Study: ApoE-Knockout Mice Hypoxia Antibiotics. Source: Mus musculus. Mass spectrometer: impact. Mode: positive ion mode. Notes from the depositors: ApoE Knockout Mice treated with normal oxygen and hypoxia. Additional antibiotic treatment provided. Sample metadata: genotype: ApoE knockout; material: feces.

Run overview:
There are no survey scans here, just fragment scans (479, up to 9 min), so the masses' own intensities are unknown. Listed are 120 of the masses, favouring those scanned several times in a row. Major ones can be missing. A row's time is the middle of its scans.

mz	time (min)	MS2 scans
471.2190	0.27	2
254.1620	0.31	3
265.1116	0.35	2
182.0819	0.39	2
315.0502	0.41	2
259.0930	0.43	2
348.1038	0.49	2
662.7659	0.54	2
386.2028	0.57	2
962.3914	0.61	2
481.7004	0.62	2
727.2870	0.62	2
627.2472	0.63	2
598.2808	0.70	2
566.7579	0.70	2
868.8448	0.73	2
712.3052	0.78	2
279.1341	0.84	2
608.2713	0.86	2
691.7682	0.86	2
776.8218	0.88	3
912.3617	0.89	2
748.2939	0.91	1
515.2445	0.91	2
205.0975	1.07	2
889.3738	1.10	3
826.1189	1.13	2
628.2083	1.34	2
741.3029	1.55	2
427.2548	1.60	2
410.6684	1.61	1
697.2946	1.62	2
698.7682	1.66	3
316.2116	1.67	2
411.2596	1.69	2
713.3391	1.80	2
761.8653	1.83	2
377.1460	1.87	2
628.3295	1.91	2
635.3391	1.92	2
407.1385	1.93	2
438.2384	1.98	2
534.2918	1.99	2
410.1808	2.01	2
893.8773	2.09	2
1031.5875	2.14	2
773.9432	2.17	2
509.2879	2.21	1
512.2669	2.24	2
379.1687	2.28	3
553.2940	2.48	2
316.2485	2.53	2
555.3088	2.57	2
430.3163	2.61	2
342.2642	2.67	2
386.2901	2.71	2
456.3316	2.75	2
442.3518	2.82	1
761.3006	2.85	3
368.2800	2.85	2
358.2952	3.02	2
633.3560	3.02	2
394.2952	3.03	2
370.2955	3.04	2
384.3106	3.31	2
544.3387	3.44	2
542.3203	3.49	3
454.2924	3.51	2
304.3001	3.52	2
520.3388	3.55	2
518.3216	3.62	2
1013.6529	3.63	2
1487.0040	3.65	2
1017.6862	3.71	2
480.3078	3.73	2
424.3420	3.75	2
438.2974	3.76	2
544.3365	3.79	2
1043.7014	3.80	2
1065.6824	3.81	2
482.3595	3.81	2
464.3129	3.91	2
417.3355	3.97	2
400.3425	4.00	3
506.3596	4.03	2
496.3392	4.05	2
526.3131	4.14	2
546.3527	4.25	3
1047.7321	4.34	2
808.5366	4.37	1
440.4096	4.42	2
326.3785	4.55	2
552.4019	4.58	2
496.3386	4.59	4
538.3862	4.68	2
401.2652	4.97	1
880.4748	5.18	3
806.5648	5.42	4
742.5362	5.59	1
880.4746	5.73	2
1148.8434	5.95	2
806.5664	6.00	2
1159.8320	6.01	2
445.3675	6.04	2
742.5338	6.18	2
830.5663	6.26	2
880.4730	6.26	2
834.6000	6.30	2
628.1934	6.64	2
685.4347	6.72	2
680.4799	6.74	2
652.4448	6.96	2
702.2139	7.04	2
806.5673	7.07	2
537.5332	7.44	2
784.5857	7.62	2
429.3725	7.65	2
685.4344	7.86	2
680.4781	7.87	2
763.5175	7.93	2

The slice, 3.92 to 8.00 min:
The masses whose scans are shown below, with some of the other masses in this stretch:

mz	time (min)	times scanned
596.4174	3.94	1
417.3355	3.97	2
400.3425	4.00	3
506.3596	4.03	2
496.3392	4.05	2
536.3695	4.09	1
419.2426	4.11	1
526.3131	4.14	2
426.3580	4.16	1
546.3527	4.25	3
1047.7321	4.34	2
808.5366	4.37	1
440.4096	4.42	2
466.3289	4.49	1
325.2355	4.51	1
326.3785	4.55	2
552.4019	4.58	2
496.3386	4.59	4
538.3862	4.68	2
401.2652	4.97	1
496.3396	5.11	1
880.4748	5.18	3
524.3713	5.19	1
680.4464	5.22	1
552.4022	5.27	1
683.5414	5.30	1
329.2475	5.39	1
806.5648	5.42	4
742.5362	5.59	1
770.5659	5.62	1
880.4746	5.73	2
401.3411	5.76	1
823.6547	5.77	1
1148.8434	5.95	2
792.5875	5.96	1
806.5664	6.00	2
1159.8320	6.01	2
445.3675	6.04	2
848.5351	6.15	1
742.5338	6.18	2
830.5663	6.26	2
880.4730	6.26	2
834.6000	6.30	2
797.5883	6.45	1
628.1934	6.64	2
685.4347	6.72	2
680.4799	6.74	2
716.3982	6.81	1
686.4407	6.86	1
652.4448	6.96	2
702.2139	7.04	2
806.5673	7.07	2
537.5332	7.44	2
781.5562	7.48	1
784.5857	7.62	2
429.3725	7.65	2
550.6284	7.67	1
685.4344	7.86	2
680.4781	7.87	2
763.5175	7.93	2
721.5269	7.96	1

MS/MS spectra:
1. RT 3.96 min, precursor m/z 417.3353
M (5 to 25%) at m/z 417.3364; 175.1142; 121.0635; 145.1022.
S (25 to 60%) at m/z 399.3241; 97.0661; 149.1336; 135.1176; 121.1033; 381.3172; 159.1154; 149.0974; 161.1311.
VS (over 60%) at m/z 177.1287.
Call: Ion formula C27H45O3+; adduct and structure open. Likely class: Steroids and steroid derivatives.
Structure candidates for C27H44O3 [M+H]+, most likely first:
  0.43 7alpha,26-dihydroxycholest-4-en-3-one, CC(CO)CCCC(C)C1CCC2C3C(O)CC4=CC(=O)CCC4(C)C3CCC12C
  0.14 7alpha,24-dihydroxycholest-4-en-3-one, CC(C)C(O)CCC(C)C1CCC2C3C(O)CC4=CC(=O)CCC4(C)C3CCC12C
  0.12 7-keto-25-hydroxycholesterol, CC(CCCC(C)(C)O)C1CCC2C3C(=O)C=C4CC(O)CCC4(C)C3CCC12C
  0.04 CC(C)CCCC(C)(O)C1CCC2C3CC(=O)C4CC(=O)CCC4(C)C3CCC21C
  0.27 none of these
Peaks:
  97.0661: C6H9O+
  135.1176: C10H15+
  145.1022: C11H13+
  149.0974: C10H13O+
  149.1336: C11H17+
  177.1287: C12H17O+
  381.3172: C27H41O+ (2 H2O lost)
  399.3241: C27H43O2+ (H2O lost)
  417.3364: C27H45O3+ precursor

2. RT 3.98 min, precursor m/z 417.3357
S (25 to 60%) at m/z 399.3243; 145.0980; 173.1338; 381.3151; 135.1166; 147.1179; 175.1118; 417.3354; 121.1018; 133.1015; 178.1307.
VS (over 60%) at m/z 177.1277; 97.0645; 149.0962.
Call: Ion C27H45O3+, likely [M+H]+ of C27H44O3; structure open. Likely class: Steroids and steroid derivatives.
Peaks:
  97.0645: C6H9O+
  121.1018: C9H13+
  133.1015: C10H13+
  135.1166: C10H15+
  147.1179: C11H15+
  149.0962: C10H13O+
  173.1338: C13H17+
  175.1118: C12H15O+
  177.1277: C12H17O+
  381.3151: C27H41O+ (2 H2O lost)
  399.3243: C27H43O2+ (H2O lost)
  417.3354: C27H45O3+ precursor

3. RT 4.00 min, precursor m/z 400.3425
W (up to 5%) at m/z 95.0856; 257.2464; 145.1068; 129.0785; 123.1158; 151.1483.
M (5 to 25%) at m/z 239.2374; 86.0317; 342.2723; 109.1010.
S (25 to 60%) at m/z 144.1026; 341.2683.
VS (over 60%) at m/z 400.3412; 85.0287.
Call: Level 3: CAR 16:0 | C23H45NO4 | [M+H]+. Branching and the place of the chain on the backbone are not determined.
Peaks:
  85.0287: C4H5O2+
  95.0856: C7H11+
  109.1010: C8H13+
  144.1026: C7H14NO2+
  239.2374: C16H31O+
  341.2683: C20H37O4+ (C3H9N lost)
  400.3412: C23H46NO4+ precursor

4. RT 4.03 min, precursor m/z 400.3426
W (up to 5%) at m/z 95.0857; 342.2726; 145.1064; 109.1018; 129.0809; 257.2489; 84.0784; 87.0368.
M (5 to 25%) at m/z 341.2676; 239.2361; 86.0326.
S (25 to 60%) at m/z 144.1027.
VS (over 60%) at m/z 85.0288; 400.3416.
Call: Level 3: CAR 16:0 | C23H45NO4 | [M+H]+.
Peaks:
  85.0288: C4H5O2+
  95.0857: C7H11+
  144.1027: C7H14NO2+
  239.2361: C16H31O+
  341.2676: C20H37O4+ (C3H9N lost)
  400.3416: C23H46NO4+ precursor

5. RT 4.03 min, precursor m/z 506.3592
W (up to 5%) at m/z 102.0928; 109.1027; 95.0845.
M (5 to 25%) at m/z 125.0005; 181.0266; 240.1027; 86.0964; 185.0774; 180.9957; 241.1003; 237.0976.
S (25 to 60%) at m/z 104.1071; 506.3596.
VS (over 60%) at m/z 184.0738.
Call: Lipid LPC O-18:2 (C26H52NO6P, [M+H]+); chains and positions are not fixed.
Peaks:
  86.0964: C5H12N+
  95.0845: C7H11+
  102.0928: C5H12NO+
  104.1071: C5H14NO+
  109.1027: C8H13+
  125.0005: C2H6O4P+
  181.0266: C5H10O5P+
  184.0738: C5H15NO4P+
  506.3596: C26H53NO6P+ precursor

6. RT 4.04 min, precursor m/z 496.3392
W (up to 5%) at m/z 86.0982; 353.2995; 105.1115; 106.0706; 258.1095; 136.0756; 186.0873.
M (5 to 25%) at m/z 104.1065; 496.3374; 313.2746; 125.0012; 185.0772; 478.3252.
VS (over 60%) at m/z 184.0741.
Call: Level 3: LPC 16:0 | C24H50NO7P | [M+H]+.
Peaks:
  104.1065: C5H14NO+
  125.0012: C2H6O4P+
  184.0741: C5H15NO4P+
  313.2746: C19H37O3+
  496.3374: C24H51NO7P+ precursor

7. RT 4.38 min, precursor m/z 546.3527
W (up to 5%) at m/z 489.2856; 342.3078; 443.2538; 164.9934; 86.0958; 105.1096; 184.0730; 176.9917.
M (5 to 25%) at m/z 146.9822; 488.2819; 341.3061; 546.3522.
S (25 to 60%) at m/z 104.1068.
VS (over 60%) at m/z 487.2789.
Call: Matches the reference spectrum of LPC 18:0: C26H54NO7P, ion [M+Na]+. (lysophosphatidylcholine).
Peaks:
  86.0958: C5H12N+
  104.1068: C5H14NO+
  146.9822: C2H5NaO4P+
  341.3061: C21H41O3+
  487.2789: C23H45NaO7P+ (C3H9N lost)
  546.3522: C26H54NNaO7P+ precursor

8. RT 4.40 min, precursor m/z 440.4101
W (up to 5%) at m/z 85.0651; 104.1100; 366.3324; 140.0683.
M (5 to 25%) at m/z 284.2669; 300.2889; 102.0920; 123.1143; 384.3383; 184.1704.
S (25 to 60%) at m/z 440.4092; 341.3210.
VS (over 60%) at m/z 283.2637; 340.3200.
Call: Ion C27H54NO3+, likely [M+H]+ of C27H53NO3; structure open.
Structure candidates for C27H53NO3 [M+H]+, most likely first:
  0.21 CCCCCCCCCCCCCCCC(=O)OCCN1C(C)(C)CC(O)CC1(C)C (in silico)
  0.79 none of these
Peaks:
  85.0651: C5H9O+
  102.0920: C5H12NO+
  184.1704: C11H22NO+
  283.2637: C18H35O2+
  300.2889: C18H38NO2+
  340.3200: C21H42NO2+
  440.4092: C27H54NO3+ precursor

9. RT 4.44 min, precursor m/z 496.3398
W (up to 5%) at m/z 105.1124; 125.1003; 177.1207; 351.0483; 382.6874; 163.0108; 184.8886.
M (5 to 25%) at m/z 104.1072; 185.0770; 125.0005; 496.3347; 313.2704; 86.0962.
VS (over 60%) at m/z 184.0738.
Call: Lipid: LPC 16:0 (C24H50NO7P, [M+H]+).
Peaks:
  86.0962: C5H12N+
  104.1072: C5H14NO+
  125.0005: C2H6O4P+
  184.0738: C5H15NO4P+
  496.3347: C24H51NO7P+ precursor

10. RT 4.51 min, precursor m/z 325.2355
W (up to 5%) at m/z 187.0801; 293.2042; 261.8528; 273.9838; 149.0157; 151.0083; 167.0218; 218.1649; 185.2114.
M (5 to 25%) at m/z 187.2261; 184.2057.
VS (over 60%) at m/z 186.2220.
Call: Ion formula probably C19H33O4+. This scan alone may not settle the call. Some main peaks are unassigned, so the spectrum may be mixed.

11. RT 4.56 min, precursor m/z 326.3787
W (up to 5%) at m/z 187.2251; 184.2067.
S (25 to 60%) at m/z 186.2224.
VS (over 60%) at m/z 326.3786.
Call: [M]+ of C22H48N: Didecyl-dimethylammonium, CCCCCCCCCC[N+](C)(C)CCCCCCCCCC, or an isomer much like it. Likely class: Organonitrogen compounds.
Structure candidates for C22H48N [M]+, most likely first:
  0.48 Didecyl-dimethylammonium, CCCCCCCCCC[N+](C)(C)CCCCCCCCCC
  0.52 none of these
Peaks:
  184.2067: C12H26N+
  186.2224: C12H28N+
  326.3786: C22H48N+ precursor

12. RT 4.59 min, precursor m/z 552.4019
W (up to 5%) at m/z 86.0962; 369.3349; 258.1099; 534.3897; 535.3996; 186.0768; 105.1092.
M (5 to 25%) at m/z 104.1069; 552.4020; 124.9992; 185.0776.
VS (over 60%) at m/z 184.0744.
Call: Fragments are those of a lysophosphatidylcholine. Mass fits LPC 20:0, C28H58NO7P, as [M+H]+. The spectrum gives chain length, not branching or attachment site.
Peaks:
  86.0962: C5H12N+
  104.1069: C5H14NO+
  124.9992: C2H6O4P+
  552.4020: C28H59NO7P+ precursor

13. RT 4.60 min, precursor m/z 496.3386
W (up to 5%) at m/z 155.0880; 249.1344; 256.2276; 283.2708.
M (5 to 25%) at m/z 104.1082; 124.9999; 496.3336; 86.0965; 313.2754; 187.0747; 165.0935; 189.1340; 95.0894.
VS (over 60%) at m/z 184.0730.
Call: LPC 16:0, C24H50NO7P, [M+H]+; lysophosphatidylcholine by its class-specific fragments.
Peaks:
  86.0965: C5H12N+
  104.1082: C5H14NO+
  124.9999: C2H6O4P+
  184.0730: C5H15NO4P+
  256.2276: C15H30NO2+
  313.2754: C19H37O3+

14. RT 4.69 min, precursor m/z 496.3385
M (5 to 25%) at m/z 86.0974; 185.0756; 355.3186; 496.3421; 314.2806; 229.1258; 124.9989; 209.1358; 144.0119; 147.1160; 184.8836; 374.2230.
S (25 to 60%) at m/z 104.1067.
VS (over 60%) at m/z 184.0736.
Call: Ion formula C24H51NO7P+; adduct and structure open. Likely class: Glycerophospholipids.
Peaks:
  86.0974: C5H12N+
  104.1067: C5H14NO+
  124.9989: C2H6O4P+
  147.1160: C11H15+
  184.0736: C5H15NO4P+
  355.3186: C22H43O3+
  496.3421: C24H51NO7P+ precursor

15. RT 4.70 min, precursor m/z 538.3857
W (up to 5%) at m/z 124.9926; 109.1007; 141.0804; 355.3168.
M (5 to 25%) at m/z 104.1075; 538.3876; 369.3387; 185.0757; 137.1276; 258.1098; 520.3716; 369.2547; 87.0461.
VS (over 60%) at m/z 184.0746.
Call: Lipid: LPC 19:0 (C27H56NO7P, [M+H]+). Branching and the place of the chain on the backbone are not determined.
Peaks:
  104.1075: C5H14NO+
  109.1007: C8H13+
  258.1098: C8H21NO6P+
  369.3387: C23H45O3+
  538.3876: C27H57NO7P+ precursor

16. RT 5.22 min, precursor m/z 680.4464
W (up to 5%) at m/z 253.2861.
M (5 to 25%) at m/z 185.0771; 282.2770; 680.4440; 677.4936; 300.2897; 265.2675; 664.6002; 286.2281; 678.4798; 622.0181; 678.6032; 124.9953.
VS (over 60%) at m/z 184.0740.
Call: A weak lead: PC 26:1;O2, C34H66NO10P, [M+H]+.
Peaks:
  184.0740: C5H15NO4P+
  282.2770: C18H36NO+
  300.2897: C18H38NO2+
  680.4440: C34H67NO10P+ precursor

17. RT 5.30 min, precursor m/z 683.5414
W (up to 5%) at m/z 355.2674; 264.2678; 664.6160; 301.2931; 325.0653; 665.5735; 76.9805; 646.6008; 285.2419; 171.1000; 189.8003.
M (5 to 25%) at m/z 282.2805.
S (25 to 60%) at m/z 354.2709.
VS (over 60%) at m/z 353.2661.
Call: Ion formula C38H76NaO8+; adduct and structure open.

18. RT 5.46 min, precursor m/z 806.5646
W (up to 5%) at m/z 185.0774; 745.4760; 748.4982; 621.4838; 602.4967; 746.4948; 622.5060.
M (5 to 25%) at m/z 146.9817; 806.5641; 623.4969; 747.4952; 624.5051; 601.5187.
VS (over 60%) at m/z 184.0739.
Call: Ion C46H81NO8P+, likely [M+H]+ of C46H80NO8P; structure open.
Peaks:
  184.0739: C5H15NO4P+
  601.5187: C39H69O4+
  747.4952: C43H72O8P+ (C3H9N lost)
  806.5641: C46H81NO8P+ precursor

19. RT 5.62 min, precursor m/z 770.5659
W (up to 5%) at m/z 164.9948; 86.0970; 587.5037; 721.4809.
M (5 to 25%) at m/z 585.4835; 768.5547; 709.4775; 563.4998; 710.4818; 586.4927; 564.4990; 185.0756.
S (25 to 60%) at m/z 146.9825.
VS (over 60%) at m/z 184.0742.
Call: Ion formula probably C43H81NO8P+.
Peaks:
  86.0970: C5H12N+
  164.9948: C4H6O5P+
  184.0742: C5H15NO4P+
  564.4990: C35H66NO4+
  585.4835: C38H65O4+
  586.4927: C34H69NO4P+
  587.5037: C38H67O4+

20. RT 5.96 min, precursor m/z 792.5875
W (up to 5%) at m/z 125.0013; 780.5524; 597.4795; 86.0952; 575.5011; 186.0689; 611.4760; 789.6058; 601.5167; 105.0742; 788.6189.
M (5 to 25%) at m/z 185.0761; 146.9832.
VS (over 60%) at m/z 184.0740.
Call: Ion C46H83NO7P+, likely [M+H-H2O]+ of C46H84NO8P; structure open. Likely class: Glycerophospholipids.
Peaks:
  125.0013: C2H6O4P+
  146.9832: C4H4O4P+
  184.0740: C5H15NO4P+

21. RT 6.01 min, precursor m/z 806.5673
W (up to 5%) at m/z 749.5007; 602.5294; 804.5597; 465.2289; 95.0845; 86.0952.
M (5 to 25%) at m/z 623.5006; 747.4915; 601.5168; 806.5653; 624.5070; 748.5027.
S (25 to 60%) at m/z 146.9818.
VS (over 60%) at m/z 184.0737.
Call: Ion C46H81NO8P+, likely [M+H]+ of C46H80NO8P; structure open. Likely class: Glycerophospholipids.
Peaks:
  184.0737: C5H15NO4P+
  624.5070: C37H71NO4P+
  747.4915: C43H72O8P+ (C3H9N lost)

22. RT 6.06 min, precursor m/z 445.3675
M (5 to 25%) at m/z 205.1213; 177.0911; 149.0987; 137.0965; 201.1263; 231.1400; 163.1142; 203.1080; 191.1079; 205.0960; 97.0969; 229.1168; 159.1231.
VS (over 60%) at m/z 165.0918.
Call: Ion formula C29H49O3+; adduct and structure open.
Peaks:
  137.0965: C9H13O+
  165.0918: C10H13O2+
  177.0911: C11H13O2+
  191.1079: C12H15O2+
  201.1263: C14H17O+
  203.1080: C13H15O2+
  205.1213: C13H17O2+
  231.1400: C15H19O2+

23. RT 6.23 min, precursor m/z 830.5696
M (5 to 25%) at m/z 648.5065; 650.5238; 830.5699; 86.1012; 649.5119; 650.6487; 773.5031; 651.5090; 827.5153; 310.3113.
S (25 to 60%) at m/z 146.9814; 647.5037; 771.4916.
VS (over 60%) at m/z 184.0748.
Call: A weak lead: PC 40:8, C48H80NO8P, [M+H]+.
Peaks:
  310.3113: C20H40NO+
  650.5238: C39H73NO4P+
  771.4916: C45H72O8P+ (C3H9N lost)
  830.5699: C48H81NO8P+ precursor

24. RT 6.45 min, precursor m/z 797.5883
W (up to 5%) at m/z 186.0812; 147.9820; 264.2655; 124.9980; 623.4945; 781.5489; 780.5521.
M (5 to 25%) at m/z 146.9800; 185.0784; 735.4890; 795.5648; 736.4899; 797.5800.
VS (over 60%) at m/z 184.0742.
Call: Ion formula probably C45H83NO8P+.

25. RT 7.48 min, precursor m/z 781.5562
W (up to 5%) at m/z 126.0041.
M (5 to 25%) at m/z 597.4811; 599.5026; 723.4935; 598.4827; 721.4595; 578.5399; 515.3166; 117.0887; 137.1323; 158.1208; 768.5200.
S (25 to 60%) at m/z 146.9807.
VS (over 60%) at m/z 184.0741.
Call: A weak lead: PC 36:5, C44H78NO8P, [M+H]+. The selected precursor is its M+1 isotope peak.

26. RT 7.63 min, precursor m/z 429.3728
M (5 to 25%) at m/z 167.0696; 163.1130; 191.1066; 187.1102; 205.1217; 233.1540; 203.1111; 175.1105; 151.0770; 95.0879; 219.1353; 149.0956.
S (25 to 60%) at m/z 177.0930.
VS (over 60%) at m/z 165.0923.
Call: Ion formula C29H49O2+; adduct and structure open.
Peaks:
  149.0956: C10H13O+
  163.1130: C11H15O+
  165.0923: C10H13O2+
  175.1105: C12H15O+
  191.1066: C12H15O2+
  205.1217: C13H17O2+
  233.1540: C15H21O2+

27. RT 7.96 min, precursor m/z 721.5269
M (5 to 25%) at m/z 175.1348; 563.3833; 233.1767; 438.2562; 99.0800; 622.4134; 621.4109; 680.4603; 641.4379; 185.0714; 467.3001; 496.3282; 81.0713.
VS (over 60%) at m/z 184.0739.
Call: Ion formula probably C41H74N2O6P+.
Peaks:
  81.0713: C6H9+
  99.0800: C6H11O+
  184.0739: C5H15NO4P+
  467.3001: C25H44N2O4P+
  563.3833: C33H56O5P+

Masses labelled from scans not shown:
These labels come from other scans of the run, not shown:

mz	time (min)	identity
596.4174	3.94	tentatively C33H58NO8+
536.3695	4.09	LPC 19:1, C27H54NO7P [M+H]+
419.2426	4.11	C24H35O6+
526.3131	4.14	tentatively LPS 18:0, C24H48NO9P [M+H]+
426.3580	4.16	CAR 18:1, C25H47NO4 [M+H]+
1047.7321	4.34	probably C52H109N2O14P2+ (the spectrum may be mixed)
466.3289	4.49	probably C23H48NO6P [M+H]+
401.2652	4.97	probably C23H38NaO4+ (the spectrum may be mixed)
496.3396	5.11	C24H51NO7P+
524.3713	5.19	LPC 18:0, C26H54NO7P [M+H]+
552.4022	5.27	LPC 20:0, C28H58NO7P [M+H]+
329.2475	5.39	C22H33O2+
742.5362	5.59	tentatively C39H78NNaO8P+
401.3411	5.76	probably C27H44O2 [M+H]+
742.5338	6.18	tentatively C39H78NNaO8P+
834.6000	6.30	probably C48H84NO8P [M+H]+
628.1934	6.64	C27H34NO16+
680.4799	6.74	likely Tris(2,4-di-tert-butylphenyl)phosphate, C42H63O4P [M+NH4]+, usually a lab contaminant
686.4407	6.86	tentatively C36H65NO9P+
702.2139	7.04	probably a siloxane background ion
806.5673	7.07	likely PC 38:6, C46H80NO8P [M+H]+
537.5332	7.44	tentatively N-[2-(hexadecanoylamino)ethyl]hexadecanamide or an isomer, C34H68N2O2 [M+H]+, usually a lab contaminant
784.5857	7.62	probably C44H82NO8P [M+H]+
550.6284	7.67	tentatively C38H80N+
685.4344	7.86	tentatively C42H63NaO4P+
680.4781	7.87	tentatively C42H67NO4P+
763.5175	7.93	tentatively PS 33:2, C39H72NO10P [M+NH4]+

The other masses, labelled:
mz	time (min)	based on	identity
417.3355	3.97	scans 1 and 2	probably C27H44O3 [M+H]+
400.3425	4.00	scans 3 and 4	CAR 16:0, C23H45NO4 [M+H]+
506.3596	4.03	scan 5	LPC O-18:2, C26H52NO6P [M+H]+
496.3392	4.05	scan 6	LPC 16:0, C24H50NO7P [M+H]+
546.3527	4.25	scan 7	putatively LPC 18:0, C26H54NO7P [M+Na]+
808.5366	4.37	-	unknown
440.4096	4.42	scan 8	probably C27H53NO3 [M+H]+
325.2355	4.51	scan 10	tentatively C19H33O4+ (the spectrum may be mixed)
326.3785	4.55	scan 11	Didecyl-dimethylammonium or an isomer, C22H48N [M]+, usually a lab contaminant
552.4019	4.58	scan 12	LPC 20:0, C28H58NO7P [M+H]+
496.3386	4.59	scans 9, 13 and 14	LPC 16:0, C24H50NO7P [M+H]+
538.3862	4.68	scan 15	LPC 19:0, C27H56NO7P [M+H]+
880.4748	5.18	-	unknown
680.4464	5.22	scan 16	tentatively PC 26:1;O2, C34H66NO10P [M+H]+
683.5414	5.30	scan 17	C38H76NaO8+
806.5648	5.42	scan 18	probably C46H80NO8P [M+H]+
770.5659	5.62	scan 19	tentatively C43H81NO8P+
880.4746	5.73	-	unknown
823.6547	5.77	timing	probably [2M+Na]+ of the molecule that gives 401.3411 (C27H44O2)
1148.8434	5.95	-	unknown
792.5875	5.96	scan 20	probably C46H84NO8P [M+H-H2O]+
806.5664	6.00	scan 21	probably C46H80NO8P [M+H]+
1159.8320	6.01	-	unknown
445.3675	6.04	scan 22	C29H49O3+
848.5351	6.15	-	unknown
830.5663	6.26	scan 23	tentatively PC 40:8, C48H80NO8P [M+H]+
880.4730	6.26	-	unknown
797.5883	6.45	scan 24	perhaps an isotope peak of C45H83NO8P+
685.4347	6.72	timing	probably [M+Na]+ of the molecule that gives 680.4799 (likely Tris(2,4-di-tert-butylphenyl)phosphate), usually a lab contaminant
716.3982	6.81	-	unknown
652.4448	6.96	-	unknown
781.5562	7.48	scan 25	perhaps an isotope peak of C44H79NO8P+
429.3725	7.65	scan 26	C29H49O2+
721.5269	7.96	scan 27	tentatively C41H74N2O6P+

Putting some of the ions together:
- At 5.76 min, 2 masses probably come from one molecule, C27H44O2: 401.3411 [M+H]+ and 823.6547 [2M+Na]+.
- At 6.74 min, 2 masses probably come from one molecule, likely Tris(2,4-di-tert-butylphenyl)phosphate (C42H63O4P), usually a lab contaminant: 680.4799 [M+NH4]+ and 685.4347 [M+Na]+.